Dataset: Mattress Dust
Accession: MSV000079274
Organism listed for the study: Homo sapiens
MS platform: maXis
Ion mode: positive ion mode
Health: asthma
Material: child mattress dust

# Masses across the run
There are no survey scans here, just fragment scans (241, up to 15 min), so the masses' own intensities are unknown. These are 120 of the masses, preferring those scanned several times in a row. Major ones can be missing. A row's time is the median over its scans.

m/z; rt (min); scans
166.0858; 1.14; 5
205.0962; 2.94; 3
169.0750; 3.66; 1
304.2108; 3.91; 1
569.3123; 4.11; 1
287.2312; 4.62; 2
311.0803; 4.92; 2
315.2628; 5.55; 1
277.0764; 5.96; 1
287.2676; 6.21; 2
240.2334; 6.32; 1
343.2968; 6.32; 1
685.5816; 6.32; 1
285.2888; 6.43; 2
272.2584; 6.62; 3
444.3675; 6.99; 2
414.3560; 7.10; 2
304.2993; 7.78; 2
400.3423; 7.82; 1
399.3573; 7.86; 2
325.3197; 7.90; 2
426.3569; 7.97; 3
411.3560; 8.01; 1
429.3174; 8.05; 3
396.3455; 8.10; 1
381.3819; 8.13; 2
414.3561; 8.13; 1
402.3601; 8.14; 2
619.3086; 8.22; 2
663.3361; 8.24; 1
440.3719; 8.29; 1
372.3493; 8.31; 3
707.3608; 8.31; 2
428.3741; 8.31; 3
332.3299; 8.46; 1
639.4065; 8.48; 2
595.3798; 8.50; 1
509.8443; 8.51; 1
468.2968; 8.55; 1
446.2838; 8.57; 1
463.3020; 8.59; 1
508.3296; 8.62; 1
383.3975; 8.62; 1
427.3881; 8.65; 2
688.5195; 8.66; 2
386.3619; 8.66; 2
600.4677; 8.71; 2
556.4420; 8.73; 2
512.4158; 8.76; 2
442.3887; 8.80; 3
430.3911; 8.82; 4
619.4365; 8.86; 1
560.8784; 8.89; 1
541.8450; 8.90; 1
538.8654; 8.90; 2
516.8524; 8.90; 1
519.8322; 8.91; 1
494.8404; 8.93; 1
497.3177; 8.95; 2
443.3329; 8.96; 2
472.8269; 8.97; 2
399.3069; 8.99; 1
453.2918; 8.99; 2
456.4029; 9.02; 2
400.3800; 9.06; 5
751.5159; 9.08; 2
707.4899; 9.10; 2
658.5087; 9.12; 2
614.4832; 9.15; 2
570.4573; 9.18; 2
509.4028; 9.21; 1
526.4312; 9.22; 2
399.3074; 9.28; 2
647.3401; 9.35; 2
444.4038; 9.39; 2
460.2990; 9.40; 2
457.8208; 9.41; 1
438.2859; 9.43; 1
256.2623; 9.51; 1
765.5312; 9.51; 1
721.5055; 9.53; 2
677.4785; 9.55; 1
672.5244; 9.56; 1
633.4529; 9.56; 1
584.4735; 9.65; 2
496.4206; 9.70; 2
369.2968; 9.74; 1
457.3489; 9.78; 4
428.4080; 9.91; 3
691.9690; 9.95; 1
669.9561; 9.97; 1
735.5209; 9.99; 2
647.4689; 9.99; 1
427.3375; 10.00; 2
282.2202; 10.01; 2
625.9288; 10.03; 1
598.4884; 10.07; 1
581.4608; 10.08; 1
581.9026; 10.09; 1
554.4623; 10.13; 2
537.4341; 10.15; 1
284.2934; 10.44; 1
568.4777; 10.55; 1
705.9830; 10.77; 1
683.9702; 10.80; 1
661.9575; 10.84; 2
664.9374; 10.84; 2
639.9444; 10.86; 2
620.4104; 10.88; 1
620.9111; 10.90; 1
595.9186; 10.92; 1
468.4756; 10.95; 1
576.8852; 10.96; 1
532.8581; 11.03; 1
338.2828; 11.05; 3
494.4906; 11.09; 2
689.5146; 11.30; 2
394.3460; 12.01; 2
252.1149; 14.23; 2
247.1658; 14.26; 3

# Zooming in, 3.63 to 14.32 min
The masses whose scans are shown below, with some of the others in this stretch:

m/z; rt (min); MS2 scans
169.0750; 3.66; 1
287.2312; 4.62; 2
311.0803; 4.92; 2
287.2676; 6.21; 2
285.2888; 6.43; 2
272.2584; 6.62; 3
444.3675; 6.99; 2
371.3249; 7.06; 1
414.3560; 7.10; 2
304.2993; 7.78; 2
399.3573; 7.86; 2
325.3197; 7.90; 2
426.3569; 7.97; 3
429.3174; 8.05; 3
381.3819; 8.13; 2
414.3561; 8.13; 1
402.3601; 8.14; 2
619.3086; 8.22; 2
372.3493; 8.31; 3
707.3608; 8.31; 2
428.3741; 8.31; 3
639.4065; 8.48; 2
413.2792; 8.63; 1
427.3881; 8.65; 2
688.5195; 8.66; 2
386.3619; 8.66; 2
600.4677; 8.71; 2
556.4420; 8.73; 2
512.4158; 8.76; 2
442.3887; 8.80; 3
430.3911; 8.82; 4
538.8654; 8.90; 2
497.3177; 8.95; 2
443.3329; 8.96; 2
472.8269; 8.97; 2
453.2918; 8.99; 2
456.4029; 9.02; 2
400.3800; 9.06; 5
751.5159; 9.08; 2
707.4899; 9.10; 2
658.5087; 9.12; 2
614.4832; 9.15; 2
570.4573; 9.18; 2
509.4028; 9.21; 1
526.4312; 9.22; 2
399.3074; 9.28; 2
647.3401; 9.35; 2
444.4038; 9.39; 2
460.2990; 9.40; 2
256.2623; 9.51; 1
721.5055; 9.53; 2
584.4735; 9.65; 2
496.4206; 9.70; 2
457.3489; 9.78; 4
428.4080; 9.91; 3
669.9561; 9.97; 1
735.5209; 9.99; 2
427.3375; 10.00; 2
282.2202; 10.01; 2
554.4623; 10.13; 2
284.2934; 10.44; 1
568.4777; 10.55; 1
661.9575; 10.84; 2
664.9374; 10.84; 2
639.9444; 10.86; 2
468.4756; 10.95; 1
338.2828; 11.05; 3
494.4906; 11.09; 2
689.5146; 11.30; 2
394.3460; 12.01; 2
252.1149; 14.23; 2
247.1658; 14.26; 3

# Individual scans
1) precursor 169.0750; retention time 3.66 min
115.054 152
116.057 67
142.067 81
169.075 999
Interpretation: [M+H]+ of C11H8N2; best candidate, uncertain: Norharman, c1ccc2c(c1)[nH]c1cnccc12. (p = 0.53).
Peaks:
- m/z 169.075 C11H9N2+ (precursor)
- m/z 142.067 C10H8N+ loss of HCN
- m/z 115.054 C9H7+ loss of C2H2N2
Candidates for C11H8N2 [M+H]+, with the chance of each:
- 0.53 Norharman, c1ccc2c(c1)[nH]c1cnccc12
- 0.04 5-Carboline, c1ccc2c(c1)[nH]c1ccncc12
- 0.43 other

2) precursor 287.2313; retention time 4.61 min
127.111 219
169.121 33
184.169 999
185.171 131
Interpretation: Likely carboxymethyl-dimethyl-[3-(octanoylamino)propyl]azanium, CCCCCCCC(=O)NCCC[N+](C)(C)CC(=O)[O-] (C15H30N2O3, [M+H]+). (p = 0.82).
Peaks:
- m/z 184.169 C11H22NO+
- m/z 127.111 C8H15O+
Candidates for C15H30N2O3 [M+H]+, with the chance of each:
- 0.82 carboxymethyl-dimethyl-[3-(octanoylamino)propyl]azanium, CCCCCCCC(=O)NCCC[N+](C)(C)CC(=O)[O-]
- 0.18 other

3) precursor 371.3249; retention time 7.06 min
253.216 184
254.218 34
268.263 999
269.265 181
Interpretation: Tentative composition C21H43N2O3+. (p = 0.77).
Peaks:
- m/z 268.263 C17H34NO+
- m/z 253.216 C16H29O2+

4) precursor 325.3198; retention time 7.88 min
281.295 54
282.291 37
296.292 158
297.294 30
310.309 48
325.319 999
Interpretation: Ion C20H41N2O+, likely [M+H]+ of C20H40N2O; structure open. (p = 0.82).
Peaks:
- m/z 325.319 C20H41N2O+ (precursor)
- m/z 296.292 C19H38NO+ loss of CH3N
- m/z 281.295 C18H37N2+ loss of C2H4O
Candidates for C20H40N2O [M+H]+, with the chance of each:
- 0.44 2-(2-pentadecyl-4,5-dihydroimidazol-1-yl)ethanol, CCCCCCCCCCCCCCCC1=NCCN1CCO
- 0.56 other

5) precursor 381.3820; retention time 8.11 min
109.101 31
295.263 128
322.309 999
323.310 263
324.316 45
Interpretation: Ion C24H49N2O+, likely [M]+ of C24H49N2O; structure open. (p = 0.88). Likely class: Fatty Acyls.
Peaks:
- m/z 322.309 C21H40NO+ loss of C3H9N
Candidates for C24H49N2O [M]+, with the chance of each:
- 0.28 trimethyl-[3-[[(Z)-octadec-9-enoyl]amino]propyl]azanium, CCCCCCCCC=CCCCCCCCC(=O)NCCC[N+](C)(C)C
- 0.72 other

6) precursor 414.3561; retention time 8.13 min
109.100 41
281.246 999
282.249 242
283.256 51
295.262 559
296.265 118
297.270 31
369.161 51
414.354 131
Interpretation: Tentative composition C24H48NO4+. (p = 0.66).
Peaks:
- m/z 414.354 C24H48NO4+ (precursor)
- m/z 295.262 C19H35O2+
- m/z 281.246 C18H33O2+
- m/z 109.100 C8H13+
Candidates for C24H48NO4 [M]+, with the chance of each:
- 0.13 2-(3-acetyloxyheptadecanoyloxy)ethyl-trimethylazanium, CCCCCCCCCCCCCCC(CC(=O)OCC[N+](C)(C)C)OC(C)=O
- 0.05 CCCCCCCCCCCCCC(CC(=O)OCC[N+](C)(C)C)OC(=O)CC
- 0.82 other

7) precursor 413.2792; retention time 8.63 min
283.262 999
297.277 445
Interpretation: Ranked ion formulas (unconfirmed): C23H42O4P+, score 0.72; C25H37N2O3+, score 0.28. The first would be C23H41O4P as [M+H]+. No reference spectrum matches.

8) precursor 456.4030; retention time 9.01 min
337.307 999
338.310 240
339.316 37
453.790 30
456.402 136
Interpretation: Ranked ion formulas (unconfirmed): C27H54NO4+, score 0.58. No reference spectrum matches.

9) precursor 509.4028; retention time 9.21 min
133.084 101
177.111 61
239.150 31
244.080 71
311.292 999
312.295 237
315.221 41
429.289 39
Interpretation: Tentative composition C27H57O8+. Another ion of the same compound would help confirm this. Much of the strong signal is not assigned to this ion.

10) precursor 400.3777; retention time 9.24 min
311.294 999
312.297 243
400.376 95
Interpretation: Tentatively 2-hydroxyethyl-dimethyl-(2-octadecanoyloxyethyl)azanium, CCCCCCCCCCCCCCCCCC(=O)OCC[N+](C)(C)CCO or a related isomer (C24H50NO3, [M]+). (p = 0.59).
Peaks:
- m/z 400.376 C24H50NO3+ (precursor)
- m/z 311.294 C20H39O2+ loss of C4H11NO

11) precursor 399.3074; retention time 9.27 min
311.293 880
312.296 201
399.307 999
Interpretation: Tentatively 2-[2-[2-(2-tridecan-7-yloxyethoxy)ethoxy]ethoxy]ethanol, CCCCCCC(CCCCCC)OCCOCCOCCOCCO or a related isomer (C21H44O5, [M+Na]+). (p = 0.52). Likely class: Organooxygen compounds. Another ion of the same compound would help confirm this.
Peaks:
- m/z 399.307 C21H44NaO5+ (precursor)
- m/z 311.293 C20H39O2+

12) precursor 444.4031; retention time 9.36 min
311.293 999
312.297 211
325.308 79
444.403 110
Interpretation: Tentative composition C26H54NO4+. (p = 0.68).
Peaks:
- m/z 444.403 C26H54NO4+ (precursor)
- m/z 325.308 C21H41O2+
- m/z 311.293 C20H39O2+
Candidates for C26H54NO4 [M]+, with the chance of each:
- 0.11 CCCCCCCCCCCCCCCCCC(=O)OCC[N+](C)(C)CCOCCO (in silico)
- 0.89 other

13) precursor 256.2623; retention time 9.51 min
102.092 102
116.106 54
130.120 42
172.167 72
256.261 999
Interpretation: Ion C16H34NO+, likely [M+H]+ of C16H33NO; structure open. (p = 0.93). Likely class: Fatty Acyls.
Peaks:
- m/z 256.261 C16H34NO+ (precursor)
- m/z 116.106 C6H14NO+
- m/z 102.092 C5H12NO+

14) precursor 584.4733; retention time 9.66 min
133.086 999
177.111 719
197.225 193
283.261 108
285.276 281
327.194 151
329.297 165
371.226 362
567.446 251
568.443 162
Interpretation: Tentatively CCCCCCCCCCCCCCOCCOCCOCCOCCOCCOCCOCCOCCO or a related isomer (C30H62O9, [M+NH4]+). (p = 0.50). Likely class: Organooxygen compounds.
Peaks:
- m/z 568.443 C29H62NO9+ loss of CH4
- m/z 567.446 C30H63O9+ loss of NH3
- m/z 371.226 C16H35O9+
- m/z 285.276 C18H37O2+
- m/z 283.261 C18H35O2+
- m/z 197.225 C14H29+
- m/z 177.111 C8H17O4+
- m/z 133.086 C6H13O3+

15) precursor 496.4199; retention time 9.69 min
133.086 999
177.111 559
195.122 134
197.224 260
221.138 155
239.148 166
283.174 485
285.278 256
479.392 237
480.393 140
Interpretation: Ion C26H58NO7+, likely [M+NH4]+ of C26H54O7; structure open. (p = 0.89). Likely class: Organooxygen compounds. A better scan would help confirm this.
Peaks:
- m/z 480.393 C25H54NO7+ loss of CH4
- m/z 479.392 C26H55O7+ loss of NH3
- m/z 283.174 C12H27O7+
- m/z 239.148 C10H23O6+
- m/z 197.224 C14H29+
- m/z 195.122 C8H19O5+
Candidates for C26H54O7 [M+NH4]+, with the chance of each:
- 0.35 3,6,9,12,15,18-Hexaoxadotriacontan-1-ol, CCCCCCCCCCCCCCOCCOCCOCCOCCOCCOCCO
- 0.06 CCCCCCCCCCCCC(C)OCCOCCOCCOCCOCCOCCO (in silico)
- 0.59 other

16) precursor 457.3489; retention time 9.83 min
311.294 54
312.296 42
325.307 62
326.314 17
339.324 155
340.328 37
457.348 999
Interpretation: Ion C24H50NaO6+, likely [M+Na]+ of C24H50O6; structure open. Another ion of the same compound would help confirm this. (p = 0.87).
Peaks:
- m/z 457.348 C24H50NaO6+ (precursor)
- m/z 339.324 C22H43O2+
- m/z 325.307 C21H41O2+
- m/z 311.294 C20H39O2+

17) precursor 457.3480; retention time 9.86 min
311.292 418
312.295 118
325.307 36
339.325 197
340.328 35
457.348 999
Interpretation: Ion C24H50NaO6+, likely [M+Na]+ of C24H50O6; structure open. Another ion of the same compound would help confirm this. (p = 0.76).
Peaks:
- m/z 457.348 C24H50NaO6+ (precursor)
- m/z 339.325 C22H43O2+
- m/z 325.307 C21H41O2+
- m/z 311.292 C20H39O2+

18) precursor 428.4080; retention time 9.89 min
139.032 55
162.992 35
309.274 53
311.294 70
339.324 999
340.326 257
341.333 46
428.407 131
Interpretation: Ion C26H54NO3+, likely [M]+ of C26H54NO3; structure open. (p = 0.80).
Peaks:
- m/z 428.407 C26H54NO3+ (precursor)
- m/z 339.324 C22H43O2+ loss of C4H11NO
- m/z 311.294 C20H39O2+
Candidates for C26H54NO3 [M]+, with the chance of each:
- 0.17 CCCCCCCCCCCCCCCCCCCC(=O)OCC[N+](C)(C)CCO (in silico)
- 0.83 other

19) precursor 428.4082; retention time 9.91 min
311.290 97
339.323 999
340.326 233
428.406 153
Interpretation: Ion C26H54NO3+, likely [M]+ of C26H54NO3; structure open. (p = 0.81).
Peaks:
- m/z 428.406 C26H54NO3+ (precursor)
- m/z 339.323 C22H43O2+ loss of C4H11NO
Candidates for C26H54NO3 [M]+, with the chance of each:
- 0.17 CCCCCCCCCCCCCCCCCCCC(=O)OCC[N+](C)(C)CCO (in silico)
- 0.83 other

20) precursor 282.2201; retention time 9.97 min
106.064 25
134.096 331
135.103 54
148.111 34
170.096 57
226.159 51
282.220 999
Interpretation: [M+H]+ of C20H27N; best candidate, uncertain: N-phenyl-4-(2,4,4-trimethylpentan-2-yl)aniline, CC(C)(C)CC(C)(C)c1ccc(Nc2ccccc2)cc1. (p = 0.54).
Peaks:
- m/z 282.220 C20H28N+ (precursor)
- m/z 226.159 C16H20N+ loss of C4H8
- m/z 170.096 C12H12N+
- m/z 148.111 C10H14N+
- m/z 134.096 C9H12N+
- m/z 106.064 C7H8N+
Candidates for C20H27N [M+H]+, with the chance of each:
- 0.54 N-phenyl-4-(2,4,4-trimethylpentan-2-yl)aniline, CC(C)(C)CC(C)(C)c1ccc(Nc2ccccc2)cc1
- 0.10 DBDPA, CC(C)(C)c1ccc(Nc2ccc(C(C)(C)C)cc2)cc1
- 0.06 4-(2-methylheptan-2-yl)-N-phenylaniline, CCCCCC(C)(C)c1ccc(Nc2ccccc2)cc1
- 0.30 other

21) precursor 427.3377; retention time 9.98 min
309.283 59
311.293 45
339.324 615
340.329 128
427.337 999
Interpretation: Tentatively 2-[2-[2-(2-pentadecoxyethoxy)ethoxy]ethoxy]ethanol, CCCCCCCCCCCCCCCOCCOCCOCCOCCO or a related isomer (C23H48O5, [M+Na]+). Another ion of the same compound would help confirm this. (p = 0.62).
Peaks:
- m/z 427.337 C23H48NaO5+ (precursor)
- m/z 339.324 C22H43O2+
- m/z 311.293 C20H39O2+

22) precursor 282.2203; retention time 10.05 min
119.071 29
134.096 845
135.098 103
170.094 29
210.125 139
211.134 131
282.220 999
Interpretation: [M+H]+ of C20H27N; best candidate, uncertain: N-phenyl-4-(2,4,4-trimethylpentan-2-yl)aniline, CC(C)(C)CC(C)(C)c1ccc(Nc2ccccc2)cc1. (p = 0.58). Likely class: Benzene and substituted derivatives.
Peaks:
- m/z 282.220 C20H28N+ (precursor)
- m/z 134.096 C9H12N+
Candidates for C20H27N [M+H]+, with the chance of each:
- 0.58 N-phenyl-4-(2,4,4-trimethylpentan-2-yl)aniline, CC(C)(C)CC(C)(C)c1ccc(Nc2ccccc2)cc1
- 0.10 DBDPA, CC(C)(C)c1ccc(Nc2ccc(C(C)(C)C)cc2)cc1
- 0.06 4-(2-methylheptan-2-yl)-N-phenylaniline, CCCCCC(C)(C)c1ccc(Nc2ccccc2)cc1
- 0.26 other

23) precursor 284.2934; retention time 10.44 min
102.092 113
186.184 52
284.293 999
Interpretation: Ion C18H38NO+, likely [M+H]+ of C18H37NO; structure open. A better scan would help confirm this. (p = 0.88).
Peaks:
- m/z 284.293 C18H38NO+ (precursor)
- m/z 186.184 C11H24NO+ loss of C7H14
- m/z 102.092 C5H12NO+

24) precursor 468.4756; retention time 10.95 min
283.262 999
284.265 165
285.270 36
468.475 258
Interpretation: Ion C30H62NO2+, likely [M]+ of C30H62NO2; structure open. (p = 0.83). Likely class: Fatty Acyls.
Peaks:
- m/z 468.475 C30H62NO2+ (precursor)
- m/z 283.262 C18H35O2+
Candidates for C30H62NO2 [M]+, with the chance of each:
- 0.12 CCCCCCCCCCCCCCCC(=O)OCC[N+](C)(C)CCCCCCCCCC (in silico)
- 0.11 tributyl(2-hexadecanoyloxyethyl)azanium, CCCCCCCCCCCCCCCC(=O)OCC[N+](CCCC)(CCCC)CCCC
- 0.77 other

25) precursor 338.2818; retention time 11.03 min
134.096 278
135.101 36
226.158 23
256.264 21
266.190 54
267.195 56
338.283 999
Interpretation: Likely CC(C)(C)CC(C)(C)c1ccc(Nc2ccc(C(C)(C)C)cc2)cc1 (C24H35N, [M+H]+). (p = 0.74). Likely class: Benzene and substituted derivatives.
Peaks:
- m/z 338.283 C24H36N+ (precursor)
- m/z 266.190 C19H24N+ loss of C5H12
- m/z 226.158 C16H20N+
- m/z 134.096 C9H12N+
Candidates for C24H35N [M+H]+, with the chance of each:
- 0.74 CC(C)(C)CC(C)(C)c1ccc(Nc2ccc(C(C)(C)C)cc2)cc1
- 0.26 other

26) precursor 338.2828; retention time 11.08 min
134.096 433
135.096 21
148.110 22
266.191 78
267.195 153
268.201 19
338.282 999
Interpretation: Likely CC(C)(C)CC(C)(C)c1ccc(Nc2ccc(C(C)(C)C)cc2)cc1 (C24H35N, [M+H]+). (p = 0.75). Likely class: Benzene and substituted derivatives.
Peaks:
- m/z 338.282 C24H36N+ (precursor)
- m/z 266.191 C19H24N+ loss of C5H12
- m/z 134.096 C9H12N+
Candidates for C24H35N [M+H]+, with the chance of each:
- 0.75 CC(C)(C)CC(C)(C)c1ccc(Nc2ccc(C(C)(C)C)cc2)cc1
- 0.25 other

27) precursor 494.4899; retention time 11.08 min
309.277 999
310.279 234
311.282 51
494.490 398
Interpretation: Ion C32H64NO2+, likely [M]+ of C32H64NO2; structure open. (p = 0.84).
Peaks:
- m/z 494.490 C32H64NO2+ (precursor)
- m/z 309.277 C20H37O2+
Candidates for C32H64NO2 [M]+, with the chance of each:
- 0.14 CCCCCCCCC=CCCCCCCCC(=O)OCC[N+](C)(C)CCCCCCCCCC (in silico)
- 0.86 other

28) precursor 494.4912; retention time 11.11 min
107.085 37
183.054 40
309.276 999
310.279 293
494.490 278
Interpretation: Ion C32H64NO2+, likely [M]+ of C32H64NO2; structure open. A better scan would help confirm this. (p = 0.78).
Peaks:
- m/z 494.490 C32H64NO2+ (precursor)
- m/z 309.276 C20H37O2+
Candidates for C32H64NO2 [M]+, with the chance of each:
- 0.10 CCCCCCCCC=CCCCCCCCC(=O)OCC[N+](C)(C)CCCCCCCCCC (in silico)
- 0.90 other

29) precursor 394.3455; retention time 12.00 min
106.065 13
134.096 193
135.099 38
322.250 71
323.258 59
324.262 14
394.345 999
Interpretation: Likely DODPA, CC(C)(C)CC(C)(C)c1ccc(Nc2ccc(C(C)(C)CC(C)(C)C)cc2)cc1 (C28H43N, [M+H]+). (p = 0.71). Likely class: Benzene and substituted derivatives.
Peaks:
- m/z 394.345 C28H44N+ (precursor)
- m/z 322.250 C23H32N+ loss of C5H12
- m/z 134.096 C9H12N+
- m/z 106.065 C7H8N+
Candidates for C28H43N [M+H]+, with the chance of each:
- 0.71 DODPA, CC(C)(C)CC(C)(C)c1ccc(Nc2ccc(C(C)(C)CC(C)(C)C)cc2)cc1
- 0.12 CCCCCC(C)(C)c1ccc(Nc2ccc(C(C)(C)CCCCC)cc2)cc1
- 0.04 CCC(C)(C)C(C)(C)c1ccc(Nc2ccc(C(C)(C)C(C)(C)CC)cc2)cc1
- 0.13 other

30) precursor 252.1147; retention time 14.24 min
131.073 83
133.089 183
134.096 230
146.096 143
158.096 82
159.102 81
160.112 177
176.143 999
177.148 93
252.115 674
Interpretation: Ranked ion formulas (unconfirmed): C14H19ClNO+, score 0.35. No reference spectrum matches.

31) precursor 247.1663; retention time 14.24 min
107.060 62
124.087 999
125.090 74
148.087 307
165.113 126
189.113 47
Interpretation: Tentative composition C12H19N6+. (p = 0.74).
Peaks:
- m/z 189.113 C10H13N4+ loss of C2H6N2
- m/z 165.113 C8H13N4+ loss of C4H6N2
- m/z 148.087 C8H10N3+ loss of C4H9N3
- m/z 124.087 C6H10N3+
- m/z 107.060 C6H7N2+

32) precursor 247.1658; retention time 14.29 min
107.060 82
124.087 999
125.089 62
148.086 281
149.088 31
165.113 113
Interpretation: Tentative composition C12H19N6+. (p = 0.74).
Peaks:
- m/z 165.113 C8H13N4+ loss of C4H6N2
- m/z 148.086 C8H10N3+ loss of C4H9N3
- m/z 124.087 C6H10N3+
- m/z 107.060 C6H7N2+

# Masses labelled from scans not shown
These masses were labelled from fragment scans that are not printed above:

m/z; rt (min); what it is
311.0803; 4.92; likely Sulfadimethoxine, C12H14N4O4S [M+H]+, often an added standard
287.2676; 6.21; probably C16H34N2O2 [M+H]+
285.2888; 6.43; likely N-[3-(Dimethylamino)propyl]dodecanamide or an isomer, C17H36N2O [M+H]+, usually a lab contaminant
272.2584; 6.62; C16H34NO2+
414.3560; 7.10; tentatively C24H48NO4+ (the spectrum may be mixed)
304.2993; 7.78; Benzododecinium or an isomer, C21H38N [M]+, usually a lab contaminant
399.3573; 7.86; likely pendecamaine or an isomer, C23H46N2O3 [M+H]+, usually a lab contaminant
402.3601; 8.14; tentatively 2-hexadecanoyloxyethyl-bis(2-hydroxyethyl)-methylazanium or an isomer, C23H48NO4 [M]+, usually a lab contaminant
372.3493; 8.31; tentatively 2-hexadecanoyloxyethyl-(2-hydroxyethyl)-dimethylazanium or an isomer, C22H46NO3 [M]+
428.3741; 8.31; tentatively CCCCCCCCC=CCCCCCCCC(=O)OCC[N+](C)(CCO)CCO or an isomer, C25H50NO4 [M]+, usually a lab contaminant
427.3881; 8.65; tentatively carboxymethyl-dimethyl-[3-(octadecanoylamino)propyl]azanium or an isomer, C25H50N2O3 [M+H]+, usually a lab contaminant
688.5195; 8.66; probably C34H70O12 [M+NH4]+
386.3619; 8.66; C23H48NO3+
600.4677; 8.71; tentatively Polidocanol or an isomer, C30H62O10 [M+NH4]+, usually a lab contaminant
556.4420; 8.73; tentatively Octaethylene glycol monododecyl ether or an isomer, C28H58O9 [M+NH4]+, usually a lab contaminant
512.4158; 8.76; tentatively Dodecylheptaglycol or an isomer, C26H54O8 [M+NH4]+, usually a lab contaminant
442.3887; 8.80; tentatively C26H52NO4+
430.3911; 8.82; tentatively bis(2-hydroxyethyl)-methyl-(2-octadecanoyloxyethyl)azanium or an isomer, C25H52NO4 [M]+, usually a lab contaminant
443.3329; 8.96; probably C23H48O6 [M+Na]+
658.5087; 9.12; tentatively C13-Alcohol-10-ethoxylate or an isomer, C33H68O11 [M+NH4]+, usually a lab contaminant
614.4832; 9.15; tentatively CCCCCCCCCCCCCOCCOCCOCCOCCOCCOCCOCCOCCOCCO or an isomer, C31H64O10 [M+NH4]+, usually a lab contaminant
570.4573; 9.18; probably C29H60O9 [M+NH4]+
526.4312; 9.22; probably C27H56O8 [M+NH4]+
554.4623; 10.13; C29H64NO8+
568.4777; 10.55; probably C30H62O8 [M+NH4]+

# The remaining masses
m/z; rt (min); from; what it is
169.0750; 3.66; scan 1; tentatively Norharman, C11H8N2 [M+H]+
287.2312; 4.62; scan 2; likely carboxymethyl-dimethyl-[3-(octanoylamino)propyl]azanium, C15H30N2O3 [M+H]+, usually a lab contaminant
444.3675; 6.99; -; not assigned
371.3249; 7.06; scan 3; tentatively C21H43N2O3+
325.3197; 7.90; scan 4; probably C20H40N2O [M+H]+
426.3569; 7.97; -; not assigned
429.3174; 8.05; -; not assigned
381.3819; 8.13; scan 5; probably C24H49N2O [M]+
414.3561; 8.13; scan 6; tentatively C24H48NO4+
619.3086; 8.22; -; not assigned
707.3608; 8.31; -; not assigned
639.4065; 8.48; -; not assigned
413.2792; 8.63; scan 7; not assigned
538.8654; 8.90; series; probably a PEG-type polymer or detergent, in a series with steps of C2H4O
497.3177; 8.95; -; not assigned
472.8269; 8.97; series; probably a PEG-type polymer or detergent, in a series with steps of C2H4O
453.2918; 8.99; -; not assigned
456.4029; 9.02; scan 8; not assigned
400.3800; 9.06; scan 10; tentatively 2-hydroxyethyl-dimethyl-(2-octadecanoyloxyethyl)azanium or an isomer, C24H50NO3 [M]+, usually a lab contaminant
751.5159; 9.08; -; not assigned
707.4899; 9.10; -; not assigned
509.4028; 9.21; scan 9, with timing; probably [M+H]+ of the molecule that gives 526.4312 (C27H56O8)
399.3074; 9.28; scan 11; tentatively 2-[2-[2-(2-tridecan-7-yloxyethoxy)ethoxy]ethoxy]ethanol or an isomer, C21H44O5 [M+Na]+, usually a lab contaminant
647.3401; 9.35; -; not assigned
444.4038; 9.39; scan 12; tentatively C26H54NO4+
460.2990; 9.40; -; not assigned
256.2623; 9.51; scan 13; probably C16H33NO [M+H]+
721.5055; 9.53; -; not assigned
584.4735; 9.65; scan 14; tentatively CCCCCCCCCCCCCCOCCOCCOCCOCCOCCOCCOCCOCCO or an isomer, C30H62O9 [M+NH4]+, usually a lab contaminant
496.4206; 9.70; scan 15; probably C26H54O7 [M+NH4]+, in a PEG-type series, so probably a contaminant
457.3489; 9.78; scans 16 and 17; probably C24H50O6 [M+Na]+
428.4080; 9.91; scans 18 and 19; probably C26H54NO3 [M]+
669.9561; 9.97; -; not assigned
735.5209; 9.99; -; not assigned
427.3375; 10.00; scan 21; tentatively 2-[2-[2-(2-pentadecoxyethoxy)ethoxy]ethoxy]ethanol or an isomer, C23H48O5 [M+Na]+, usually a lab contaminant
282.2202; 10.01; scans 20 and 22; tentatively N-phenyl-4-(2,4,4-trimethylpentan-2-yl)aniline, C20H27N [M+H]+, usually a lab contaminant
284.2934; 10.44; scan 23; probably C18H37NO [M+H]+
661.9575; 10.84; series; probably a PEG-type polymer or detergent, in a series with steps of C2H4O
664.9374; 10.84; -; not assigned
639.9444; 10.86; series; probably a PEG-type polymer or detergent, in a series with steps of C2H4O
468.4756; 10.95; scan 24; probably C30H62NO2 [M]+
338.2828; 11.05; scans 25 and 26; likely CC(C)(C)CC(C)(C)c1ccc(Nc2ccc(C(C)(C)C)cc2)cc1, C24H35N [M+H]+, usually a lab contaminant
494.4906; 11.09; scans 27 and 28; probably C32H64NO2 [M]+
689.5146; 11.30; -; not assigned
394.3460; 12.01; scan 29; likely DODPA, C28H43N [M+H]+, usually a lab contaminant
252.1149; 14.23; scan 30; not assigned
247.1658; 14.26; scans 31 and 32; tentatively C12H19N6+

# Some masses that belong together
- At 9.22 min, 2 masses probably come from one molecule, C27H56O8: 526.4312 [M+NH4]+ and 509.4028 [M+H]+.